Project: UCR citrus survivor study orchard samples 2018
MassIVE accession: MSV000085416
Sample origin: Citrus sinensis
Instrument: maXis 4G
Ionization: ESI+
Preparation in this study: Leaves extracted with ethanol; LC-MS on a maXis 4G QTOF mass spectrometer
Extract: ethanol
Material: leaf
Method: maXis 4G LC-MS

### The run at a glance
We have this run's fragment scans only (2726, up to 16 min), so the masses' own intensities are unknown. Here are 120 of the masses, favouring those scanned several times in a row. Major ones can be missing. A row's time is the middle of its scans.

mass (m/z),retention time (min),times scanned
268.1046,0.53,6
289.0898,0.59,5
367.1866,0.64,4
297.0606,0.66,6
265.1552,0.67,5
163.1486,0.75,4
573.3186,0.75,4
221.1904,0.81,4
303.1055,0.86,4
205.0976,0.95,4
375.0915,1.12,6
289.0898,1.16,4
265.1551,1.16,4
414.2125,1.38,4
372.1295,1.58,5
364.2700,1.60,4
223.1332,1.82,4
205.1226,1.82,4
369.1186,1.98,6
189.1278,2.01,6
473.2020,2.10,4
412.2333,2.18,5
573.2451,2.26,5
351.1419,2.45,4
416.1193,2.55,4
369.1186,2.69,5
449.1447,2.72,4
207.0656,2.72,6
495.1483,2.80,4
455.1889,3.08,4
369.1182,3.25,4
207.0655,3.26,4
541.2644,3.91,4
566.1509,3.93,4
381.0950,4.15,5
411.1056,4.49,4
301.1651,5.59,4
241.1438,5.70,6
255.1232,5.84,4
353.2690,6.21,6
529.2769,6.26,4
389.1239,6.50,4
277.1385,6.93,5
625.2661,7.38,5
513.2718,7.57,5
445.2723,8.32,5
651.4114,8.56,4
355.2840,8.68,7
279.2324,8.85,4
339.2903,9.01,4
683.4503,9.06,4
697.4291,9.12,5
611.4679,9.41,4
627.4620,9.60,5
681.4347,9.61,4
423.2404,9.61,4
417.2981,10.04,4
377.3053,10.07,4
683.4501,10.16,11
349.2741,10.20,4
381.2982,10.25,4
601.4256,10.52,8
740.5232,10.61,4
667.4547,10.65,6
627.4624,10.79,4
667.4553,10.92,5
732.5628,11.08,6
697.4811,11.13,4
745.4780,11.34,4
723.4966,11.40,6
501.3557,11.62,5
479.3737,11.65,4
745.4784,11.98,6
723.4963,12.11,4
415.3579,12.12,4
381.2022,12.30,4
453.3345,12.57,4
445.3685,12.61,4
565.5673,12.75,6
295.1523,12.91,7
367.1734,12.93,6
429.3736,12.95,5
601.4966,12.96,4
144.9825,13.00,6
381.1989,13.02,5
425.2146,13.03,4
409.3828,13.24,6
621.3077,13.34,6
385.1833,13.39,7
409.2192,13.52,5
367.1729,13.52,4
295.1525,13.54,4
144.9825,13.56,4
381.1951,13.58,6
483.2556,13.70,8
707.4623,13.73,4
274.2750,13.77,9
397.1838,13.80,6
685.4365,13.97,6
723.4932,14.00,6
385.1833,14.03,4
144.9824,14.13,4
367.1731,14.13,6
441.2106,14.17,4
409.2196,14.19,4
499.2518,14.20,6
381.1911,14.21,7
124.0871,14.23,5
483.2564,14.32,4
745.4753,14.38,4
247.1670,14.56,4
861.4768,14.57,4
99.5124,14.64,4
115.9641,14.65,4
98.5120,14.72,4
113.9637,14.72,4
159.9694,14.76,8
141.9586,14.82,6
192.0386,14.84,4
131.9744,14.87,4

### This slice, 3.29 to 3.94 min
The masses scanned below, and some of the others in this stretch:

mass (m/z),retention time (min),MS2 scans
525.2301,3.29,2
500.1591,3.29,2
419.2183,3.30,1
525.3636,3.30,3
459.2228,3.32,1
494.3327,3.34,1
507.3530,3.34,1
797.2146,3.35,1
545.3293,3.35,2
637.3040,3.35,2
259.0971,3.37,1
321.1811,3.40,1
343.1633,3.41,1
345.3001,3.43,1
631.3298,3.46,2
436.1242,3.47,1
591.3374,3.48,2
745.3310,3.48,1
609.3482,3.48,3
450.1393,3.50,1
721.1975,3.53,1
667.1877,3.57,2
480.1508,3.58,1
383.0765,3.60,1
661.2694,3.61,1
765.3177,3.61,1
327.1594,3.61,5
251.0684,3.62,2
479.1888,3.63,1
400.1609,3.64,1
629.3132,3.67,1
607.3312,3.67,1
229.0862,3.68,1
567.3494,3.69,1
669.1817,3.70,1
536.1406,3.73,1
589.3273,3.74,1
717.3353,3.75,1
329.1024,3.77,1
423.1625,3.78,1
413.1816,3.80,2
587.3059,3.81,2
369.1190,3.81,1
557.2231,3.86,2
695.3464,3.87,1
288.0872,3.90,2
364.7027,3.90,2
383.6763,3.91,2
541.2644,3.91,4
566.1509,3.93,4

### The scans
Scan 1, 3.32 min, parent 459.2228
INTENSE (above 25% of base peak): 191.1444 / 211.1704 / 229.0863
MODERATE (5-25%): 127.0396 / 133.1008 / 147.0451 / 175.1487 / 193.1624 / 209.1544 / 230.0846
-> Likely formula C22H34O10 ([M+H]+, ion C22H35O10+). (p = 0.93).
Assigned peaks: m/z 127.0396 C6H7O3+; m/z 133.1008 C10H13+; m/z 147.0451 C9H7O2+; m/z 175.1487 C13H19+; m/z 209.1544 C13H21O2+; m/z 211.1704 C13H23O2+; m/z 229.0863 C14H13O3+

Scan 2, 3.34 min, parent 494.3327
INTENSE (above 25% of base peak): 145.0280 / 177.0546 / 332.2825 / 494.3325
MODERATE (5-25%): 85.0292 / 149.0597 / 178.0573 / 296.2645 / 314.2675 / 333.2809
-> Ion formula probably C24H48NO9+. (p = 0.83).
Assigned peaks: m/z 85.0292 C4H5O2+; m/z 145.0280 C9H5O2+; m/z 149.0597 C9H9O2+; m/z 177.0546 C10H9O3+; m/z 494.3325 precursor

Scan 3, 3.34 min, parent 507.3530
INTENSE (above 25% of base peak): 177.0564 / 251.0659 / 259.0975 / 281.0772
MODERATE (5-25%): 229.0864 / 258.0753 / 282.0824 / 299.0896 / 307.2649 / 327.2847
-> Ion formula probably C26H51O9+. Another ion of the same compound would help confirm this. Some main peaks are unassigned, so the spectrum may be mixed.

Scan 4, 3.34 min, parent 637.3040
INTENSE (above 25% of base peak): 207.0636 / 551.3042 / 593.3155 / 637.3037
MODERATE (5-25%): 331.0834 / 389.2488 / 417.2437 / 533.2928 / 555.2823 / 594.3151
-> Mass differences fit CO2 to 593.3155, C3H2O3 to 551.3042.

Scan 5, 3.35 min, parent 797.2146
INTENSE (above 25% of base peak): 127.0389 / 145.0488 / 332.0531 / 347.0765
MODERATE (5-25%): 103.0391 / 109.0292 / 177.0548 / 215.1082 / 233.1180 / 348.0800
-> Likely formula C35H40O21 ([M+H]+, ion C35H41O21+). (p = 0.85).
Assigned peaks: m/z 103.0391 C4H7O3+; m/z 109.0292 C6H5O2+; m/z 127.0389 C6H7O3+; m/z 145.0488 C6H9O4+; m/z 177.0548 C10H9O3+; m/z 233.1180 C14H17O3+; m/z 332.0531 C16H12O8+•; m/z 347.0765 C17H15O8+

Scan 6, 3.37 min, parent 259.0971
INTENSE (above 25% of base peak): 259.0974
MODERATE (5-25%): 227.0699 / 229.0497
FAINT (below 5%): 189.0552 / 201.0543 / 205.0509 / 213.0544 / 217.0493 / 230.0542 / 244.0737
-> Likely formula C15H14O4 ([M+H]+, ion C15H15O4+). (p = 0.91). Class: Coumarins and derivatives.
Assigned peaks: m/z 189.0552 C11H9O3+ loss of C4H6O; m/z 201.0543 C12H9O3+ loss of C3H6O; m/z 213.0544 C13H9O3+ loss of C2H6O; m/z 217.0493 C12H9O4+ loss of C3H6; m/z 227.0699 C14H11O3+ loss of CH4O; m/z 229.0497 C13H9O4+ loss of C2H6; m/z 244.0737 C14H12O4+•; m/z 259.0974 precursor
Structure candidates for C15H14O4 [M+H]+, most likely first: Xanthoxyletin, COc1c2c(cc3oc(=O)ccc13)OC(C)(C)C=C2: 0.24; 5-Methoxyseselin, COc1cc2c(c3oc(=O)ccc13)C=CC(C)(C)O2: 0.07; not listed: 0.69

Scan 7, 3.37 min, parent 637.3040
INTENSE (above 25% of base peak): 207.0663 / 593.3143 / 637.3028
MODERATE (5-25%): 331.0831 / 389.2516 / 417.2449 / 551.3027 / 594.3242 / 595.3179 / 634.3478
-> Mass differences fit CO2 to 593.3143, C3H2O3 to 551.3027.

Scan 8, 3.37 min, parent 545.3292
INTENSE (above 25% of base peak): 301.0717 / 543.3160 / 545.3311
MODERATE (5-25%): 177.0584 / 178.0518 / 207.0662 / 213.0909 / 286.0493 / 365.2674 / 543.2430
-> No confident match or formula.

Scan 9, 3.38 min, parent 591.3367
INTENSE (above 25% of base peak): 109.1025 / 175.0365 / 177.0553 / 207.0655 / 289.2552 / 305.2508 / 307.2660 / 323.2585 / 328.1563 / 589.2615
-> No confident match or formula.

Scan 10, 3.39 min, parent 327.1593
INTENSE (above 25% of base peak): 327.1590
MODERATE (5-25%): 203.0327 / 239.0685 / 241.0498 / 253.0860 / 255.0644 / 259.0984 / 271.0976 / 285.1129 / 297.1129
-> The ion is C20H23O4+. A better scan would help confirm this. (p = 0.96).
Assigned peaks: m/z 241.0498 C14H9O4+ loss of C6H14; m/z 253.0860 C16H13O3+ loss of C4H10O; m/z 271.0976 C16H15O4+ loss of C4H8; m/z 285.1129 C17H17O4+ loss of C3H6; m/z 297.1129 C18H17O4+ loss of C2H6; m/z 327.1590 precursor
Structure candidates for C20H22O4 [M+H]+, most likely first: Dentatin, C=CC(C)(C)c1c2c(c(OC)c3ccc(=O)oc13)C=CC(C)(C)O2: 0.29; CC=CCc1c(C=Cc2ccc(O)c(OC)c2)cc(O)cc1OC: 0.07; COc1c(O)cc(C=Cc2cc(O)cc(O)c2)cc1CC=C(C)C: 0.04; not listed: 0.60

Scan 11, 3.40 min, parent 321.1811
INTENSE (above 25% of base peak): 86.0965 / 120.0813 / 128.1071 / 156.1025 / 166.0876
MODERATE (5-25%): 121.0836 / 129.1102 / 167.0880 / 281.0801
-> Likely formula C17H24N2O4 ([M+H]+, ion C17H25N2O4+). A better scan would help confirm this. (p = 0.72).
Assigned peaks: m/z 86.0965 C5H12N+; m/z 120.0813 C8H10N+; m/z 128.1071 C7H14NO+ loss of C10H11NO3; m/z 156.1025 C8H14NO2+ loss of C9H11NO2
Structure candidates for C17H24N2O4 [M+H]+, most likely first: CC(=O)NC(CC(C)C)C(=O)NC(Cc1ccccc1)C(=O)O: 0.15; not listed: 0.85

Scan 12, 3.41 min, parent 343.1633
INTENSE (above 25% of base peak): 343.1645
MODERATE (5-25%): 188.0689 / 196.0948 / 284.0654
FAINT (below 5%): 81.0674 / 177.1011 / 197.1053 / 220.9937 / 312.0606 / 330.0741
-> Elutes with scan 11, and together they fit one molecule, C17H24N2O4, as [M+H]+ there and [M+Na]+ here. The ion is then C17H24N2NaO4+.
Assigned peaks: m/z 188.0689 C9H11NNaO2+ loss of C8H13NO2; m/z 196.0948 C8H15NNaO3+ loss of C9H9NO; m/z 197.1053 C11H14N2Na+ loss of C6H10O4; m/z 343.1645 precursor

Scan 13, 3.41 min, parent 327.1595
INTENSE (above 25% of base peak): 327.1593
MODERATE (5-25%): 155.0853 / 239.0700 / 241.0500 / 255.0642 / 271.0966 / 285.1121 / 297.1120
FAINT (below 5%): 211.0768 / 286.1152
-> Likely formula C20H22O4 ([M+H]+, ion C20H23O4+). (p = 0.96).
Assigned peaks: m/z 155.0853 C12H11+ loss of C8H12O4; m/z 239.0700 C15H11O3+ loss of C5H12O; m/z 241.0500 C14H9O4+ loss of C6H14; m/z 271.0966 C16H15O4+ loss of C4H8; m/z 285.1121 C17H17O4+ loss of C3H6; m/z 297.1120 C18H17O4+ loss of C2H6; m/z 327.1593 precursor
Structure candidates for C20H22O4 [M+H]+, most likely first: Dentatin, C=CC(C)(C)c1c2c(c(OC)c3ccc(=O)oc13)C=CC(C)(C)O2: 0.29; C=CC(C)(C)c1c(OC)c2c(c3ccc(=O)oc13)OC(C)(C)C=C2: 0.17; not listed: 0.54

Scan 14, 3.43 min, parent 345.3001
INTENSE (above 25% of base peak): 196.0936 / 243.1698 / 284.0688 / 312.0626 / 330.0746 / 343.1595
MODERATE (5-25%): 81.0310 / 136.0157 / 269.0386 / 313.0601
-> Unknown.

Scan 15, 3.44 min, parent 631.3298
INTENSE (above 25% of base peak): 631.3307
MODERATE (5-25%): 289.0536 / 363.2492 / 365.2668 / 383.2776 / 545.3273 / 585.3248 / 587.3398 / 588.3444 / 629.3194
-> Likely formula C29H52O13 ([M+Na]+, ion C29H52NaO13+). (p = 0.78).
Assigned peaks: m/z 289.0536 C9H14NaO9+; m/z 365.2668 C20H38NaO4+; m/z 383.2776 C20H40NaO5+; m/z 585.3248 C28H50NaO11+ loss of CH2O2; m/z 587.3398 C28H52NaO11+ loss of CO2; m/z 631.3307 precursor

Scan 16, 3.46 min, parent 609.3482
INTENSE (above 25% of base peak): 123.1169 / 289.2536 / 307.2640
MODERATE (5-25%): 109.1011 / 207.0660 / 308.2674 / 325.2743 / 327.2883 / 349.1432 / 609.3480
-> Comes out with scan 15, and the two masses fit one molecule, C29H52O13, as [M+Na]+ there and [M+H]+ here. So this ion is probably C29H53O13+.
Assigned peaks: m/z 109.1011 C8H13+; m/z 123.1169 C9H15+; m/z 207.0660 C11H11O4+; m/z 289.2536 C20H33O+; m/z 307.2640 C20H35O2+; m/z 325.2743 C20H37O3+; m/z 609.3480 precursor

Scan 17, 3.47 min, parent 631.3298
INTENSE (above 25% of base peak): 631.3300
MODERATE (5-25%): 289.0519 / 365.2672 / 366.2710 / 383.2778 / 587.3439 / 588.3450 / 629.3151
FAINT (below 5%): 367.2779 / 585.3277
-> Likely formula C29H52O13 ([M+Na]+, ion C29H52NaO13+).

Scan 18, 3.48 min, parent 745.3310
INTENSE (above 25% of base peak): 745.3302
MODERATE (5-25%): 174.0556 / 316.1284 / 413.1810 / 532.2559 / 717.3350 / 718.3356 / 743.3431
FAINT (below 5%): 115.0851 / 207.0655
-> Mass differences fit CO to 717.3350.

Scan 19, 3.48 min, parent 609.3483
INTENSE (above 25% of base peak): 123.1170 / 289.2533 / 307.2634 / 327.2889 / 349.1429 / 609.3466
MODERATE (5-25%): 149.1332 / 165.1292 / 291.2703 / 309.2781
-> Elutes with scan 15, and the two masses fit one molecule, C29H52O13, as [M+Na]+ there and [M+H]+ here. So this ion is probably C29H53O13+.
Assigned peaks: m/z 123.1170 C9H15+; m/z 149.1332 C11H17+; m/z 289.2533 C20H33O+; m/z 307.2634 C20H35O2+; m/z 309.2781 C20H37O2+; m/z 327.2889 C20H39O3+; m/z 609.3466 precursor

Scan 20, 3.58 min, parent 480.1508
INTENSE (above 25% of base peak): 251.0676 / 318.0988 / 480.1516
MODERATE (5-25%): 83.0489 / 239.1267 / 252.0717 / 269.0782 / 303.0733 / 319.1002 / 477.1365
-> Likely formula C22H25NO11 ([M+H]+, ion C22H26NO11+). (p = 0.81). Class: Quinolines and derivatives.
Assigned peaks: m/z 83.0489 C5H7O+; m/z 303.0733 C15H13NO6+•; m/z 318.0988 C16H16NO6+ loss of C6H10O5; m/z 480.1516 precursor

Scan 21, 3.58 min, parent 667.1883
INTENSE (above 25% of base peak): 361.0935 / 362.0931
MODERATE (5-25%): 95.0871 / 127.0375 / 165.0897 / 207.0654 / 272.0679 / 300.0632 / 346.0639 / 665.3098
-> Likely formula C30H34O17 ([M+H]+, ion C30H35O17+). (p = 0.83). Class: Flavonoids.
Assigned peaks: m/z 207.0654 C11H11O4+; m/z 361.0935 C18H17O8+; m/z 362.0931 C25H14O3+•

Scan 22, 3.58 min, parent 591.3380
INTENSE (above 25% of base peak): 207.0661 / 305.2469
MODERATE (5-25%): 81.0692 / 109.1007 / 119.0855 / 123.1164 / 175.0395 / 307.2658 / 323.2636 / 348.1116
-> Ion formula probably C29H51O12+. (p = 0.60).
Assigned peaks: m/z 81.0692 C6H9+; m/z 109.1007 C8H13+; m/z 119.0855 C9H11+; m/z 123.1164 C9H15+; m/z 175.0395 C10H7O3+; m/z 207.0661 C11H11O4+; m/z 305.2469 C20H33O2+

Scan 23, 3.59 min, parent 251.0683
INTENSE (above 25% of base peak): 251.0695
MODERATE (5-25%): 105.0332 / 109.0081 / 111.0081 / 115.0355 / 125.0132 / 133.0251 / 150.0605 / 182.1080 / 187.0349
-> The ion is C14H12NaO3+. Another ion of the same compound would help confirm this.

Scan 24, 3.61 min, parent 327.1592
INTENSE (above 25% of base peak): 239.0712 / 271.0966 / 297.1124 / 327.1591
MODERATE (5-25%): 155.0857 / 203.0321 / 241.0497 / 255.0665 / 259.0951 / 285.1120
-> Likely formula C20H22O4 ([M+H]+, ion C20H23O4+). (p = 0.97).
Assigned peaks: m/z 155.0857 C12H11+ loss of C8H12O4; m/z 239.0712 C15H11O3+ loss of C5H12O; m/z 241.0497 C14H9O4+ loss of C6H14; m/z 255.0665 C15H11O4+ loss of C5H12; m/z 271.0966 C16H15O4+ loss of C4H8; m/z 285.1120 C17H17O4+ loss of C3H6; m/z 297.1124 C18H17O4+ loss of C2H6; m/z 327.1591 precursor
Structure candidates for C20H22O4 [M+H]+, most likely first: Dentatin, C=CC(C)(C)c1c2c(c(OC)c3ccc(=O)oc13)C=CC(C)(C)O2: 0.29; C=CC(C)(C)c1c(OC)c2c(c3ccc(=O)oc13)OC(C)(C)C=C2: 0.17; not listed: 0.54

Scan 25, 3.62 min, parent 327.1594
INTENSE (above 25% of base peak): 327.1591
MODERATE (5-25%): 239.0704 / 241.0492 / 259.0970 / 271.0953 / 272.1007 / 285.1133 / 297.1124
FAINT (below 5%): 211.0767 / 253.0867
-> Likely formula C20H22O4 ([M+H]+, ion C20H23O4+). (p = 0.96).
Assigned peaks: m/z 239.0704 C15H11O3+ loss of C5H12O; m/z 241.0492 C14H9O4+ loss of C6H14; m/z 253.0867 C16H13O3+ loss of C4H10O; m/z 259.0970 C15H15O4+ loss of C5H8; m/z 285.1133 C17H17O4+ loss of C3H6; m/z 297.1124 C18H17O4+ loss of C2H6; m/z 327.1591 precursor
Structure candidates for C20H22O4 [M+H]+, most likely first: Dentatin, C=CC(C)(C)c1c2c(c(OC)c3ccc(=O)oc13)C=CC(C)(C)O2: 0.29; C=CC(C)(C)c1c(OC)c2c(c3ccc(=O)oc13)OC(C)(C)C=C2: 0.17; not listed: 0.54

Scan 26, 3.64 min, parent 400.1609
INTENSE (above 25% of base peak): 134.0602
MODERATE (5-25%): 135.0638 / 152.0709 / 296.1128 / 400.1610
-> Ion formula probably C18H26NO9+. (p = 0.58).
Assigned peaks: m/z 134.0602 C8H8NO+; m/z 152.0709 C8H10NO2+; m/z 296.1128 C14H18NO6+ loss of C4H8O3; m/z 400.1610 precursor
Structure candidates for C18H25NO9 [M+H]+, most likely first: CNc1ccccc1C(=O)OCC1OC(OC(C)(C)C(=O)O)C(O)C(O)C1O (in silico): 0.11; not listed: 0.89

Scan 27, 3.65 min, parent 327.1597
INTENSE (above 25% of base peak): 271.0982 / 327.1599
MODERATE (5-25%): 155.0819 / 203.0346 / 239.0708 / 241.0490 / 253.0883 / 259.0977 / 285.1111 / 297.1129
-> Likely formula C20H22O4 ([M+H]+, ion C20H23O4+).

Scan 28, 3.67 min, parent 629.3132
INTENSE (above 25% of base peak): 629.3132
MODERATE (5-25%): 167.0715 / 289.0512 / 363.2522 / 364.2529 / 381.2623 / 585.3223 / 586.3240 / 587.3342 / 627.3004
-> Mass differences fit CO2 to 585.3223.

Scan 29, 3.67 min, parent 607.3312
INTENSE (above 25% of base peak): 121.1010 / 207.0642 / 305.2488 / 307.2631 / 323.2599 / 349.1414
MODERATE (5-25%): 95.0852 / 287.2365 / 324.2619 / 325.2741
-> By mass alone: 121.1010 C9H13+, 95.0852 C7H11+.

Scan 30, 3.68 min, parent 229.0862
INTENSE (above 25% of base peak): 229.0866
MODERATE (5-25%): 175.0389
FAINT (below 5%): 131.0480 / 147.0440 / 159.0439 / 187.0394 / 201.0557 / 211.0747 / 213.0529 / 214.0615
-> Likely formula C14H12O3 ([M+H]+, ion C14H13O3+). (p = 0.98). Class: Coumarins and derivatives.
Assigned peaks: m/z 147.0440 C9H7O2+ loss of C5H6O; m/z 159.0439 C10H7O2+ loss of C4H6O; m/z 175.0389 C10H7O3+ loss of C4H6; m/z 187.0394 C11H7O3+ loss of C3H6; m/z 201.0557 C12H9O3+ loss of C2H4; m/z 211.0747 C14H11O2+ loss of H2O; m/z 229.0866 precursor
Structure candidates for C14H12O3 [M+H]+, most likely first: Seselin, CC1(C)C=Cc2c(ccc3ccc(=O)oc23)O1: 0.19; Xanthyletin, CC1(C)C=Cc2cc3ccc(=O)oc3cc2O1: 0.11; not listed: 0.70

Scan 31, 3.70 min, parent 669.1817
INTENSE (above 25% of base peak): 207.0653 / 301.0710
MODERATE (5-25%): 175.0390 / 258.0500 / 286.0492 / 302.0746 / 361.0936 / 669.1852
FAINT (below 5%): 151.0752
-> Likely formula C33H32O15 ([M+H]+, ion C33H33O15+). (p = 0.93). Class: Flavonoids.
Assigned peaks: m/z 151.0752 C9H11O2+; m/z 175.0390 C10H7O3+; m/z 207.0653 C11H11O4+; m/z 301.0710 C16H13O6+; m/z 361.0936 C18H17O8+; m/z 669.1852 precursor
Structure candidates for C33H32O15 [M+H]+, most likely first: COc1cc(-c2cc(=O)c3c(O)cc(OC4OC(COC(=O)C=Cc5cc(OC)c(O)c(OC)c5)C(O)C(O)C4O)cc3o2)ccc1O (in silico): 0.15; COc1cc(C=CC(=O)OCC2OC(Oc3cc4oc(-c5ccc(O)cc5)cc(=O)c4c(O)c3OC)C(O)C(O)C2O)cc(OC)c1O: 0.05; COc1cc(C=CC(=O)OCC2OC(Oc3cc(OC)c4c(=O)cc(-c5ccc(O)c(O)c5)oc4c3)C(O)C(O)C2O)cc(OC)c1O (in silico): 0.04; not listed: 0.76

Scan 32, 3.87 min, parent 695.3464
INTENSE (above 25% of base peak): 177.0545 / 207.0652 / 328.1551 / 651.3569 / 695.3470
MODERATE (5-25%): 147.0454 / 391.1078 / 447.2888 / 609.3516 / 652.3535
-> Mass differences fit CO2 to 651.3569.

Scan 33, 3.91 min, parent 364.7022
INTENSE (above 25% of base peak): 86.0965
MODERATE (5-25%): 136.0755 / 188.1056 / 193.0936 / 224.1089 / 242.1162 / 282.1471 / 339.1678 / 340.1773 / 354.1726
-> By mass alone: 136.0755 C8H10NO+, 86.0965 C5H12N+. Commonly read as 136.0755 (tyrosine immonium), 86.0965 (leucine or isoleucine immonium), though other structures fit.

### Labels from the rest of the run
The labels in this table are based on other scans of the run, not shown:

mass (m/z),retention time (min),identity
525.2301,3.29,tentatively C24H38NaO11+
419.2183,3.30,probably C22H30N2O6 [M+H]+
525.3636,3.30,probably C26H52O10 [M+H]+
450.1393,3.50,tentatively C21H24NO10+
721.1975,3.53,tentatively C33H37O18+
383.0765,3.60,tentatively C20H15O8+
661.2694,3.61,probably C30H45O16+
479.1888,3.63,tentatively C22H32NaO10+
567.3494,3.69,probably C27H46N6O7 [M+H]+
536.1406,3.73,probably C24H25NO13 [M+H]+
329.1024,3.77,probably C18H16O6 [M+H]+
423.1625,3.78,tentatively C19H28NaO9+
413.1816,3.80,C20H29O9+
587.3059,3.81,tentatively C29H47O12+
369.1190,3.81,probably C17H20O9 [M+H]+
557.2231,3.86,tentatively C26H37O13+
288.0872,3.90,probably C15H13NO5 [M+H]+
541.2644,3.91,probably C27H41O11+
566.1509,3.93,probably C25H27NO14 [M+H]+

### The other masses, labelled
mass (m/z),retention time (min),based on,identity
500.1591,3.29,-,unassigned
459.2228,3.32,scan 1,probably C22H34O10 [M+H]+
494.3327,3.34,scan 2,tentatively C24H48NO9+
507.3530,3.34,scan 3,tentatively C26H51O9+ (the spectrum may be mixed)
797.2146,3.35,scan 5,probably C35H40O21 [M+H]+
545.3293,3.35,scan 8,unassigned
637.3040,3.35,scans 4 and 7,unassigned
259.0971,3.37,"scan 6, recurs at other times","probably C15H14O4 [M+H]+ (perhaps background, or a peak's tail)"
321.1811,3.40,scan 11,probably C17H24N2O4 [M+H]+
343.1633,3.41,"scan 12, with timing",probably [M+Na]+ of the molecule that gives 321.1811 (C17H24N2O4)
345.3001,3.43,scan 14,unassigned
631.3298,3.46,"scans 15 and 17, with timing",probably [M+Na]+ of the molecule that gives 609.3482 (C29H52O13)
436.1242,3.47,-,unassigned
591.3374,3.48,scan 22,tentatively C29H51O12+
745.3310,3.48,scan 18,unassigned
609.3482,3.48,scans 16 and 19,probably C29H52O13 [M+H]+
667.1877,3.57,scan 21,probably C30H34O17 [M+H]+
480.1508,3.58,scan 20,probably C22H25NO11 [M+H]+
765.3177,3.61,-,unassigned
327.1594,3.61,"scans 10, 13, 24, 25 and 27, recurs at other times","probably C20H22O4 [M+H]+ (perhaps background, or a peak's tail)"
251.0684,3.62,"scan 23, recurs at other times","probably C14H12NaO3+ (perhaps background, or a peak's tail)"
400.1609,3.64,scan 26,tentatively C18H26NO9+
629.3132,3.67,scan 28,unassigned
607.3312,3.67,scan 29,unassigned
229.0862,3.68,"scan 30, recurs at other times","probably C14H12O3 [M+H]+ (perhaps background, or a peak's tail)"
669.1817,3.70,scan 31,probably C33H32O15 [M+H]+
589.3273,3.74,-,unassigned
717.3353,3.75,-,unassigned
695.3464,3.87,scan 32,unassigned
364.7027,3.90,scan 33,unassigned
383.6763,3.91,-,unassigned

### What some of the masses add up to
- At 3.40 min, 2 masses probably come from one molecule, C17H24N2O4: 321.1811 [M+H]+ and 343.1633 [M+Na]+.
- At 3.48 min, 2 masses probably come from one molecule, C29H52O13: 609.3482 [M+H]+ and 631.3298 [M+Na]+.